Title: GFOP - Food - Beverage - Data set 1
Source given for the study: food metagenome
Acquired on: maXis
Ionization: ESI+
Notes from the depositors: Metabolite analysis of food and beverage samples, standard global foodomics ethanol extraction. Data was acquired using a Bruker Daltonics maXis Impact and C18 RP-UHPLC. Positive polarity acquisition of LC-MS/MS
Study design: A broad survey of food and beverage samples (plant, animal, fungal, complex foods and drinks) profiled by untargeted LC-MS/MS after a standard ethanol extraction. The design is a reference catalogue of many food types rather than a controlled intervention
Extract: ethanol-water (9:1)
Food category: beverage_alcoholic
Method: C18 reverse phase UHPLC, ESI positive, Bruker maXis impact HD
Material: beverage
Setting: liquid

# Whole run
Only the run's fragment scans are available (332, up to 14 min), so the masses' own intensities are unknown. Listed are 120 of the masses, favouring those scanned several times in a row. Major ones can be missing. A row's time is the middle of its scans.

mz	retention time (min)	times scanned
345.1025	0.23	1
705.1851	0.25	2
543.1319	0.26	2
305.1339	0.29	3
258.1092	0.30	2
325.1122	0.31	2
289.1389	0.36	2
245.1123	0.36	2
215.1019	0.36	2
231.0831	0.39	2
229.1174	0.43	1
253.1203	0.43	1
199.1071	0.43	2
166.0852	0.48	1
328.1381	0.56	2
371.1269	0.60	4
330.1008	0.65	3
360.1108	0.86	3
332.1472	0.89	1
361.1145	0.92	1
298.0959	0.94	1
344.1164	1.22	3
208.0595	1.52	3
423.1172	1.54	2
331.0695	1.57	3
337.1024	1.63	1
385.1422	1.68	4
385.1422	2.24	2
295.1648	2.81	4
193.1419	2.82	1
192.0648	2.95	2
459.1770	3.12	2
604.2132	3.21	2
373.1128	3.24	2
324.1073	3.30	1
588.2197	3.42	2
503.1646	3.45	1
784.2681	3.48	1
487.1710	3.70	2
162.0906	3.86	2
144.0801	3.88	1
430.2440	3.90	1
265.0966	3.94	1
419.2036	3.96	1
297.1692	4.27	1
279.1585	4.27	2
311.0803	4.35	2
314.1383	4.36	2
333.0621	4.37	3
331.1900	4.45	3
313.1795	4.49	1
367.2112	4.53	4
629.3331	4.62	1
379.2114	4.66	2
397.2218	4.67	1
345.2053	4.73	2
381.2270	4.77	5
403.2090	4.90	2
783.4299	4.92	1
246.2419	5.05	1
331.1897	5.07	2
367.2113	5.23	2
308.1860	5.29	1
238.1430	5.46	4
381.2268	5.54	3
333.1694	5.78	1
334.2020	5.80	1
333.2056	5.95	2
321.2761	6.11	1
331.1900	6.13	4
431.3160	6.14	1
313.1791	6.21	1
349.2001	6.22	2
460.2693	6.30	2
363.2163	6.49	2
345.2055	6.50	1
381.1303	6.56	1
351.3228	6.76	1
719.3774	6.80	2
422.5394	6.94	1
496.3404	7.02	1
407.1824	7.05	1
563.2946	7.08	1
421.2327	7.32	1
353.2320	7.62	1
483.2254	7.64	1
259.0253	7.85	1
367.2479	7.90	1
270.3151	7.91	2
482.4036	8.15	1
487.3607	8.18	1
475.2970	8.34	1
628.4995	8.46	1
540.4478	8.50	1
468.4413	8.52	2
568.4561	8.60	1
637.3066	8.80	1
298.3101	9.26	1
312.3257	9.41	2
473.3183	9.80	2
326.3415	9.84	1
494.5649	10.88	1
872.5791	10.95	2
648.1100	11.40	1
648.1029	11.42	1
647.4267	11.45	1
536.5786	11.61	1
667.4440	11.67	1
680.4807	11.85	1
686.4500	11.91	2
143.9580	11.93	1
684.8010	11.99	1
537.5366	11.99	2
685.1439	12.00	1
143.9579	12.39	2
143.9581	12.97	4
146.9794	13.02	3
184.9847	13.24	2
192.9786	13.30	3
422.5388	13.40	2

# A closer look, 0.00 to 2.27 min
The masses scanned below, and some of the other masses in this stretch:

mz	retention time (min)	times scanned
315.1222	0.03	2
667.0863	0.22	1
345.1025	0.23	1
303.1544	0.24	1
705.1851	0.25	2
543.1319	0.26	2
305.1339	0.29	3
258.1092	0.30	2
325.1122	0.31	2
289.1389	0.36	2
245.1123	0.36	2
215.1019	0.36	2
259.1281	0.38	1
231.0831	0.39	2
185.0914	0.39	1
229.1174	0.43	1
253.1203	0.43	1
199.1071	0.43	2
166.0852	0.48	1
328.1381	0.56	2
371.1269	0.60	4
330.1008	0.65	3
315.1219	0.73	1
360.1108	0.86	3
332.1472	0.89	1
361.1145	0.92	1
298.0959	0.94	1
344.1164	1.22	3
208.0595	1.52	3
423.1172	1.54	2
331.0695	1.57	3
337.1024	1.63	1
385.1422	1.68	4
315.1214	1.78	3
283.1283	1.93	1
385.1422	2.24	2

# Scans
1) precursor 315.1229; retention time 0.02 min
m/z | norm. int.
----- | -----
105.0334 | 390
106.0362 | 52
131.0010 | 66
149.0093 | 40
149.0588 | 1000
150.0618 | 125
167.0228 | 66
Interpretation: Diethylene glycol dibenzoate, O=C(OCCOCCOC(=O)c1ccccc1)c1ccccc1 or a close isomer (C18H18O5, [M+H]+).
Possible structures for C18H18O5 [M+H]+ (probability):
- Diethylene glycol dibenzoate, O=C(OCCOCCOC(=O)c1ccccc1)c1ccccc1 0.41
- other 0.59

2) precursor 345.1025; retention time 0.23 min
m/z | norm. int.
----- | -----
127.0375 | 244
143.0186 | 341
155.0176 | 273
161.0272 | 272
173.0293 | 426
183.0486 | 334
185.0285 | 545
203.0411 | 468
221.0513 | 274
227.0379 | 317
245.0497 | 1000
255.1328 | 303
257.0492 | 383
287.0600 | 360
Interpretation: Mass differences fit C6H10O5 to 183.0486.

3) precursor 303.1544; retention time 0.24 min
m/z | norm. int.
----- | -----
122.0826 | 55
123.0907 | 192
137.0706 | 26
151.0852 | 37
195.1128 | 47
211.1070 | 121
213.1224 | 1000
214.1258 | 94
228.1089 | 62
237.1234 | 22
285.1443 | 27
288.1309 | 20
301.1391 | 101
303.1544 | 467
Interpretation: Mass differences fit C6H12O6 to 123.0907. C13H23N2O6+; most likely C13H22N2O6 as [M+H]+. No structure assigned.
Possible structures for C13H22N2O6 [M+H]+ (probability):
- CC(c1cnc(CC(O)C(O)CO)cn1)C(O)C(O)CO 0.05
- Palythinol, COC1=C(NC(C)CO)CC(O)(CO)CC1=NCC(=O)O 0.03
- COC1=C(NCC(C)O)CC(O)(CO)CC1=NCC(=O)O 0.03
- other 0.89

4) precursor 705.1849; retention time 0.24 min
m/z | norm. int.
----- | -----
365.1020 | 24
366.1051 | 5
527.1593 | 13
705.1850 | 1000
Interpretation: C27H38NaO20+; most likely C27H38O20 as [M+Na]+. No structure assigned. This scan alone may not settle the call.

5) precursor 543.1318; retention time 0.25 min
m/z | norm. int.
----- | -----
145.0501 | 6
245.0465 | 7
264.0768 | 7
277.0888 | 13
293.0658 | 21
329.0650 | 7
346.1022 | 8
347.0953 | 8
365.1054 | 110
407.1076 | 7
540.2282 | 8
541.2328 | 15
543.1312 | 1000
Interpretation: C21H28NaO15+; most likely C21H28O15 as [M+Na]+. No structure assigned. This scan alone may not settle the call.

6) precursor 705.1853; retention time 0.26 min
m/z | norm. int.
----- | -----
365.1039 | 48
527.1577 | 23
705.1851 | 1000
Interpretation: C27H38NaO20+; most likely C27H38O20 as [M+Na]+. No structure assigned. This scan alone may not settle the call.

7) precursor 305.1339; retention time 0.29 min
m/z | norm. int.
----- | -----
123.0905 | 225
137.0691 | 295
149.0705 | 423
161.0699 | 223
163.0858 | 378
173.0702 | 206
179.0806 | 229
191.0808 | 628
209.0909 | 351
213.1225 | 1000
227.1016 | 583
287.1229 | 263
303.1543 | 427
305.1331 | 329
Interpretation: Ion formula C12H21N2O7+; adduct and structure open. Likely class: Diazines.

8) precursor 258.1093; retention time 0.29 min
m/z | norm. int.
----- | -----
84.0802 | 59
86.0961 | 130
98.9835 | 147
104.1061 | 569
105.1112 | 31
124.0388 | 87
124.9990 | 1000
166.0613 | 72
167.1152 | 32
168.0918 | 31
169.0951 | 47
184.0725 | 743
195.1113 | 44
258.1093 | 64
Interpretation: Tentative: Glycero-3-phosphocholine (C8H20NO6P, [M+H]+), C[N+](C)(C)CCOP(=O)([O-])OCC(O)CO, or a close isomer. Class: Glycerophospholipids.

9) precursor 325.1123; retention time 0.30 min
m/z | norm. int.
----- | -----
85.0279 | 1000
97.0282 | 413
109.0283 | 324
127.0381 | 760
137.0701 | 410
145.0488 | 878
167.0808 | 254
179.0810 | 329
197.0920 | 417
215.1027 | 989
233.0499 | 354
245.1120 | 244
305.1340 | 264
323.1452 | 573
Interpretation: Mass differences fit C6H12O6 to 145.0488. Ion formula C12H21O10+; adduct and structure open.

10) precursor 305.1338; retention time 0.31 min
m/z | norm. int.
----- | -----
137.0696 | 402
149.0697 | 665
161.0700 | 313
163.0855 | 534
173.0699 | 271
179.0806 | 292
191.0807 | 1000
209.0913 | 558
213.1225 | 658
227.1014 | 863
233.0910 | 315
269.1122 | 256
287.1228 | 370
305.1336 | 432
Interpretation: C12H20N2O7, [M+H]+: Deoxyfructosazine or an isomer (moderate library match). OCC(O)C(O)Cc1cnc(C(O)C(O)C(O)CO)cn1. Belongs to Organoheterocyclic compounds / Diazines.

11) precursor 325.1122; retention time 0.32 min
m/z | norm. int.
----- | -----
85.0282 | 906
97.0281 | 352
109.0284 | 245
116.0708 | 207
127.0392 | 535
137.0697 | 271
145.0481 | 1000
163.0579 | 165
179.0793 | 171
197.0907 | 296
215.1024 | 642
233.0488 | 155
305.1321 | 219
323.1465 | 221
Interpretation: Ion formula C12H21O10+; adduct and structure open.

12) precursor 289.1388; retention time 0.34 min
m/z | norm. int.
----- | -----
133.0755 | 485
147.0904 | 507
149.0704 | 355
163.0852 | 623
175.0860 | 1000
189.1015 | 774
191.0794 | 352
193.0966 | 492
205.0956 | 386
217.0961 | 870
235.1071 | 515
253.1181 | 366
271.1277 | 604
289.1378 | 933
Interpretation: C12H21N2O6+; most likely C12H20N2O6 as [M+H]+. No structure assigned. Likely class: Diazines.
Possible structures for C12H20N2O6 [M+H]+ (probability):
- 4-[6-(2,3,4-trihydroxybutyl)pyrazin-2-yl]butane-1,2,3-triol, OCC(O)C(O)Cc1cncc(CC(O)C(O)CO)n1 0.09
- 4-[5-(2,3,4-trihydroxybutyl)pyrazin-2-yl]butane-1,2,3-triol, OCC(O)C(O)Cc1cnc(CC(O)C(O)CO)cn1 (in silico) 0.06
- other 0.85

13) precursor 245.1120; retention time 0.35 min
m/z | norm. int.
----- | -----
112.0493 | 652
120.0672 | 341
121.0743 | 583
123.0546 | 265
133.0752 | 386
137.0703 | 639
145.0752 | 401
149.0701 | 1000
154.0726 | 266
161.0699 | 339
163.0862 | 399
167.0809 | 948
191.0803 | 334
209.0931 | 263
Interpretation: C10H17N2O5+; most likely C10H16N2O5 as [M+H]+. No structure assigned. Likely class: Diazines.

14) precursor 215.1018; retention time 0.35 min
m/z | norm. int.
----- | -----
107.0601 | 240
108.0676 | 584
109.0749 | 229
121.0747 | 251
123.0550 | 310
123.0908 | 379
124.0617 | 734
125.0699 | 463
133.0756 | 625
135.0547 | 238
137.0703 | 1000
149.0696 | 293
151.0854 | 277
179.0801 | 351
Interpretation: C9H15N2O4+; most likely C9H14N2O4 as [M+H]+. No structure assigned. Likely class: Diazines.
Possible structures for C9H14N2O4 [M+H]+ (probability):
- 1-(6-methylpyrazin-2-yl)butane-1,2,3,4-tetrol, Cc1cncc(C(O)C(O)C(O)CO)n1 0.21
- 1-(5-methylpyrazin-2-yl)butane-1,2,3,4-tetrol, Cc1cnc(C(O)C(O)C(O)CO)cn1 0.11
- other 0.68

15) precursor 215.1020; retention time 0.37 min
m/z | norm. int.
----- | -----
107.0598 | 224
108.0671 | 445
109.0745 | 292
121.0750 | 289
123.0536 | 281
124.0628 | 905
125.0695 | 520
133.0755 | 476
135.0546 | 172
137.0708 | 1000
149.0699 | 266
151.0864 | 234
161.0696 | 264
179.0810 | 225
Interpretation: C9H15N2O4+; most likely C9H14N2O4 as [M+H]+. No structure assigned. Likely class: Diazines.
Possible structures for C9H14N2O4 [M+H]+ (probability):
- 1-(6-methylpyrazin-2-yl)butane-1,2,3,4-tetrol, Cc1cncc(C(O)C(O)C(O)CO)n1 0.21
- 1-(5-methylpyrazin-2-yl)butane-1,2,3,4-tetrol, Cc1cnc(C(O)C(O)C(O)CO)cn1 0.11
- other 0.68

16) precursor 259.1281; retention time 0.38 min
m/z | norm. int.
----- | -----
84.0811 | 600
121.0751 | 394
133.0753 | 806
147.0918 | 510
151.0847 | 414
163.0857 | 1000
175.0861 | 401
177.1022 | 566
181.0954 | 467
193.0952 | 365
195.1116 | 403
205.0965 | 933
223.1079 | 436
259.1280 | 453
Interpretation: C11H19N2O5+; most likely C11H18N2O5 as [M+H]+. No structure assigned. Likely class: Diazines.
Possible structures for C11H18N2O5 [M+H]+ (probability):
- 4-[5-(2,3-dihydroxypropyl)pyrazin-2-yl]butane-1,2,3-triol, OCC(O)Cc1cnc(CC(O)C(O)CO)cn1 0.19
- 4-[6-(2,3-dihydroxypropyl)pyrazin-2-yl]butane-1,2,3-triol, OCC(O)Cc1cncc(CC(O)C(O)CO)n1 0.19
- other 0.62

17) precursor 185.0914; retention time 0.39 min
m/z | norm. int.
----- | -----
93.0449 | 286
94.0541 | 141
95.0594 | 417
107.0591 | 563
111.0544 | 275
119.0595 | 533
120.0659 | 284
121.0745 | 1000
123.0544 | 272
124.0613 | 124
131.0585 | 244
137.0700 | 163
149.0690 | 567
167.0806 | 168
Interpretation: C8H13N2O3+; most likely C8H12N2O3 as [M+H]+. No structure assigned. Likely class: Diazines.
Possible structures for C8H12N2O3 [M+H]+ (probability):
- 4-pyrazin-2-ylbutane-1,2,3-triol, OCC(O)C(O)Cc1cnccn1 0.49
- 3-[3-(hydroxymethyl)pyrazin-2-yl]propane-1,2-diol, OCc1nccnc1CC(O)CO 0.04
- other 0.47

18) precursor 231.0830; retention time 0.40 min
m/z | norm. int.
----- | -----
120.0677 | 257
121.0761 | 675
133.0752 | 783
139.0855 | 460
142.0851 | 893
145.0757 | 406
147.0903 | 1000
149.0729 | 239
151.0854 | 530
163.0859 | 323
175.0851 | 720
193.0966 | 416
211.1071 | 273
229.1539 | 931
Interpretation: Fragments with one fitting formula: 133.0752 C8H9N2+.

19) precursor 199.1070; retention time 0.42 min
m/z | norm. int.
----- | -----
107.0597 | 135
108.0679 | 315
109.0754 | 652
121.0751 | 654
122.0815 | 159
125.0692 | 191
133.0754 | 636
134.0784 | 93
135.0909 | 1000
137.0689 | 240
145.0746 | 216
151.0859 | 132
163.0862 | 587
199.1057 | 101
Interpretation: C9H15N2O3+; most likely C9H14N2O3 as [M+H]+. No structure assigned. Likely class: Diazines.
Possible structures for C9H14N2O3 [M+H]+ (probability):
- 2-Methyl-3-(2',3',4'-trihydroxybutyl)pyrazine, Cc1nccnc1CC(O)C(O)CO 0.36
- 4-(6-methylpyrazin-2-yl)butane-1,2,3-triol, Cc1cncc(CC(O)C(O)CO)n1 0.17
- other 0.47

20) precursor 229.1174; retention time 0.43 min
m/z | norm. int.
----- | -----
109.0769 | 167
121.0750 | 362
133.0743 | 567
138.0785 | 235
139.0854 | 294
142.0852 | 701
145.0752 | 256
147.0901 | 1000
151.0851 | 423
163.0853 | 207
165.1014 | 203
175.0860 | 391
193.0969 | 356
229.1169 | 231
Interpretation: C10H17N2O4+; most likely C10H16N2O4 as [M+H]+. No structure assigned. Likely class: Diazines.

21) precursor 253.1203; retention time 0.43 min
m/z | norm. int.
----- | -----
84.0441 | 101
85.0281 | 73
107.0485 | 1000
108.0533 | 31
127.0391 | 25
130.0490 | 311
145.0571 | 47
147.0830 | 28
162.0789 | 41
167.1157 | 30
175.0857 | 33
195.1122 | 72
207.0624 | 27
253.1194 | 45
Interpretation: C12H17N2O4+; most likely C12H16N2O4 as [M+H]+. No structure assigned. Likely class: Carboxylic acids and derivatives.
Possible structures for C12H16N2O4 [M+H]+ (probability):
- NC(CCC(=O)NCc1ccc(O)cc1)C(=O)O 0.10
- NC(=O)CCC(NCc1ccc(O)cc1)C(=O)O 0.04
- other 0.86

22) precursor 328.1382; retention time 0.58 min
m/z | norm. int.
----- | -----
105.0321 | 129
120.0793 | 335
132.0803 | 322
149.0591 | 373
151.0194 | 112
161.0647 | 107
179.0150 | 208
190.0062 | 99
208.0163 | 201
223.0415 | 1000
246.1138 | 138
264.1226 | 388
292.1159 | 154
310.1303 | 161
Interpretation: Mass differences fit 2 H2O to 292.1159. Best ion formula, uncertain: C15H22NO7+.

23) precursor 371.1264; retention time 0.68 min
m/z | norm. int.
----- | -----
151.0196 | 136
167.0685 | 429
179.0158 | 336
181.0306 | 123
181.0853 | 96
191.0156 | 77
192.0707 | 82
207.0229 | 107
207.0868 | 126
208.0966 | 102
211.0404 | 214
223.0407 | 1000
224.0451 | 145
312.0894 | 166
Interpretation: C16H23N2O6S+; most likely C16H22N2O6S as [M+H]+. No structure assigned.

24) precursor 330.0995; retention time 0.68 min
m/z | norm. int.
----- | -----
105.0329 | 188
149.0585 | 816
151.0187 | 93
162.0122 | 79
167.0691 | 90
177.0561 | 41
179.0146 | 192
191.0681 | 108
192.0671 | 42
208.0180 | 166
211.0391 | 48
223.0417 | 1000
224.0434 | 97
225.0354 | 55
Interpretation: Best ion formula, uncertain: C14H20NO6S+. This scan alone may not settle the call.

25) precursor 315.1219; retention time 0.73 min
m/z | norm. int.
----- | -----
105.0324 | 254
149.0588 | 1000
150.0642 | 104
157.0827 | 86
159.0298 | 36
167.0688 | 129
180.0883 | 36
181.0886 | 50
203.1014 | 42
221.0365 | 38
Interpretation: [M+H]+ of C18H18O5; best candidate, uncertain: Diethylene glycol dibenzoate, O=C(OCCOCCOC(=O)c1ccccc1)c1ccccc1.
Possible structures for C18H18O5 [M+H]+ (probability):
- Diethylene glycol dibenzoate, O=C(OCCOCCOC(=O)c1ccccc1)c1ccccc1 0.67
- other 0.33

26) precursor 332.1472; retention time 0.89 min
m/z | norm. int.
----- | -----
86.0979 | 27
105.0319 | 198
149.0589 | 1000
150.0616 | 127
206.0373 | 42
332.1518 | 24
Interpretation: [M+NH4]+ of C18H18O5; probably Diethylene glycol dibenzoate, O=C(OCCOCCOC(=O)c1ccccc1)c1ccccc1 or a near isomer. Likely class: Benzene and substituted derivatives.
Possible structures for C18H18O5 [M+NH4]+ (probability):
- Diethylene glycol dibenzoate, O=C(OCCOCCOC(=O)c1ccccc1)c1ccccc1 0.49
- other 0.51

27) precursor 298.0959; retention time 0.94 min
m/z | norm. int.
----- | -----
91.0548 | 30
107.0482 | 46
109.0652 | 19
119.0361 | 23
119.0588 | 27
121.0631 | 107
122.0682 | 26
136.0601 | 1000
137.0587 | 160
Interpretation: [M+H]+ of C11H15N5O3S; a weak lead is 5'-methylthioadenosine, CSCC1OC(n2cnc3c(N)ncnc32)C(O)C1O or something close to it.
Possible structures for C11H15N5O3S [M+H]+ (probability):
- 5'-methylthioadenosine, CSCC1OC(n2cnc3c(N)ncnc32)C(O)C1O 0.23
- CCSC1OC(n2cnc3c(N)ncnc32)C(O)C1O (in silico) 0.03
- other 0.74

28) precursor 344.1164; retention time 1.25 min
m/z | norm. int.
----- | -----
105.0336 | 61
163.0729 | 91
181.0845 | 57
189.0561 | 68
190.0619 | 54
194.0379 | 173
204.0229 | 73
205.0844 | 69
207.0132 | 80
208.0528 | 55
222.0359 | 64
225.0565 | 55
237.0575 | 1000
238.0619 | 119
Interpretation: Reads as calcium adduct ion (CaC17H22NO4+).

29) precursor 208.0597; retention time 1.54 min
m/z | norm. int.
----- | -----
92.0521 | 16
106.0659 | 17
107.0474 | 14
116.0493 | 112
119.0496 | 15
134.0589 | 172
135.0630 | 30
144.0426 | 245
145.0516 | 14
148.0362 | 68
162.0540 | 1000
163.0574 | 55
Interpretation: C10H10NO4+; most likely C10H9NO4 as [M+H]+. No structure assigned. Likely class: Indoles and derivatives.
Possible structures for C10H9NO4 [M+H]+ (probability):
- 2-(7-hydroxy-2-oxo-1,3-dihydroindol-3-yl)acetic acid, O=C(O)CC1C(=O)Nc2c(O)cccc21 0.14
- 2-(6-hydroxy-2-oxo-1,3-dihydroindol-3-yl)acetic acid, O=C(O)CC1C(=O)Nc2cc(O)ccc21 0.05
- 2-(5-hydroxy-2-oxo-1,3-dihydroindol-3-yl)acetic acid, O=C(O)CC1C(=O)Nc2ccc(O)cc21 (in silico) 0.03
- other 0.78

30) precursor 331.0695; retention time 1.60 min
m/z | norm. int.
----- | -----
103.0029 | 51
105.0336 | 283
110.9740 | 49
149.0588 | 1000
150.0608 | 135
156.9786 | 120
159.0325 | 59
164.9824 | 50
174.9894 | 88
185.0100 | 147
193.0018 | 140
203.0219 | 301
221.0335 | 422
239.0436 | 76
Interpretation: Reads as calcium adduct ion (CaC12H19O8+).

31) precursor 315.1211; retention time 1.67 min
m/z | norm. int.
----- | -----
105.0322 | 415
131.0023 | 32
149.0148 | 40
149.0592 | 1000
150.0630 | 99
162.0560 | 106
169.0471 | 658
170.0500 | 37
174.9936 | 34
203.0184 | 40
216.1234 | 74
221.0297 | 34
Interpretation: [M+H]+ of C18H18O5, probably Diethylene glycol dibenzoate, O=C(OCCOCCOC(=O)c1ccccc1)c1ccccc1. This scan alone may not settle the call.
Possible structures for C18H18O5 [M+H]+ (probability):
- Diethylene glycol dibenzoate, O=C(OCCOCCOC(=O)c1ccccc1)c1ccccc1 0.76
- other 0.24

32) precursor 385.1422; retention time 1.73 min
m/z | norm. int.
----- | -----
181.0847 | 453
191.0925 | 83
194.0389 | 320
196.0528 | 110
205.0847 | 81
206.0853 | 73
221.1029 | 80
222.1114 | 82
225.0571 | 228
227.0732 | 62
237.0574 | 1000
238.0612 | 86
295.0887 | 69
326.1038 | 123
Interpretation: Best ion formula, uncertain: C17H25N2O6S+.

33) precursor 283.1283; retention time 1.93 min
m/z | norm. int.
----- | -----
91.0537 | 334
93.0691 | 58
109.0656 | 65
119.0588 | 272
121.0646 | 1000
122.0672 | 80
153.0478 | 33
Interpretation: Fragments with one fitting formula: 121.0646 C8H9O+, 93.0691 C7H9+, 91.0537 C7H7+. Commonly read as 91.0537 (benzyl or tropylium), though other structures fit. Formula candidates: C13H19N2O5+, score 0.45.

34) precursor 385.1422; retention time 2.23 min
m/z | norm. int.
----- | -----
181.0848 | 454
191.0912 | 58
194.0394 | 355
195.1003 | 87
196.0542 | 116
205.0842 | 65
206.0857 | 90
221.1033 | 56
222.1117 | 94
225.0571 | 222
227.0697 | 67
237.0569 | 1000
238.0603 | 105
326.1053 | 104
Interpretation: Best ion formula, uncertain: C17H25N2O6S+.

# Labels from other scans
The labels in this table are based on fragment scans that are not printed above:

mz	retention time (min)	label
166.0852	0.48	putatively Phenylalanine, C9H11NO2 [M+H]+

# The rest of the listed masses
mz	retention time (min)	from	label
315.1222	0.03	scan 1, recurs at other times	Diethylene glycol dibenzoate or an isomer, C18H18O5 [M+H]+, usually a lab contaminant (perhaps background, or a peak's tail)
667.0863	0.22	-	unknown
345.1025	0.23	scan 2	unknown
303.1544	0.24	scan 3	probably C13H22N2O6 [M+H]+
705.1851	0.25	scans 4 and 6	probably C27H38O20 [M+Na]+
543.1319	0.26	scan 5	probably C21H28O15 [M+Na]+
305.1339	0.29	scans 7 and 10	tentatively Deoxyfructosazine or an isomer, C12H20N2O7 [M+H]+
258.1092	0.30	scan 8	tentatively Glycero-3-phosphocholine or an isomer, C8H20NO6P [M+H]+
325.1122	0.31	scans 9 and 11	probably C12H21O10+
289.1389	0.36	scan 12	probably C12H20N2O6 [M+H]+
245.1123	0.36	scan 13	probably C10H16N2O5 [M+H]+
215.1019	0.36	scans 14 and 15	probably C9H14N2O4 [M+H]+
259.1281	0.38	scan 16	probably C11H18N2O5 [M+H]+
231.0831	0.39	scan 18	unknown
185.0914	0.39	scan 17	probably C8H12N2O3 [M+H]+
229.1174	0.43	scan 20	probably C10H16N2O4 [M+H]+
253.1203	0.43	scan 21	probably C12H16N2O4 [M+H]+
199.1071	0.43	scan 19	probably C9H14N2O3 [M+H]+
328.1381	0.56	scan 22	tentatively C15H22NO7+
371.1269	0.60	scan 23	probably C16H22N2O6S [M+H]+
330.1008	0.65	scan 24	tentatively C14H20NO6S+
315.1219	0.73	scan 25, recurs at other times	tentatively Diethylene glycol dibenzoate, C18H18O5 [M+H]+, usually a lab contaminant (perhaps background, or a peak's tail)
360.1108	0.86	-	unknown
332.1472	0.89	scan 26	likely Diethylene glycol dibenzoate or an isomer, C18H18O5 [M+NH4]+, usually a lab contaminant
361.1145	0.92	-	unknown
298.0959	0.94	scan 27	tentatively 5'-methylthioadenosine or an isomer, C11H15N5O3S [M+H]+
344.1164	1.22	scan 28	probably a calcium adduct ion
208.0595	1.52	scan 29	probably C10H9NO4 [M+H]+
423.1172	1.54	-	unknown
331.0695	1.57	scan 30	probably a calcium adduct ion
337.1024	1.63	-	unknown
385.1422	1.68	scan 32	tentatively C17H25N2O6S+
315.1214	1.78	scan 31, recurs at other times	likely Diethylene glycol dibenzoate, C18H18O5 [M+H]+, usually a lab contaminant (perhaps background, or a peak's tail)
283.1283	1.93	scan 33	unknown
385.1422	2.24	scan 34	tentatively C17H25N2O6S+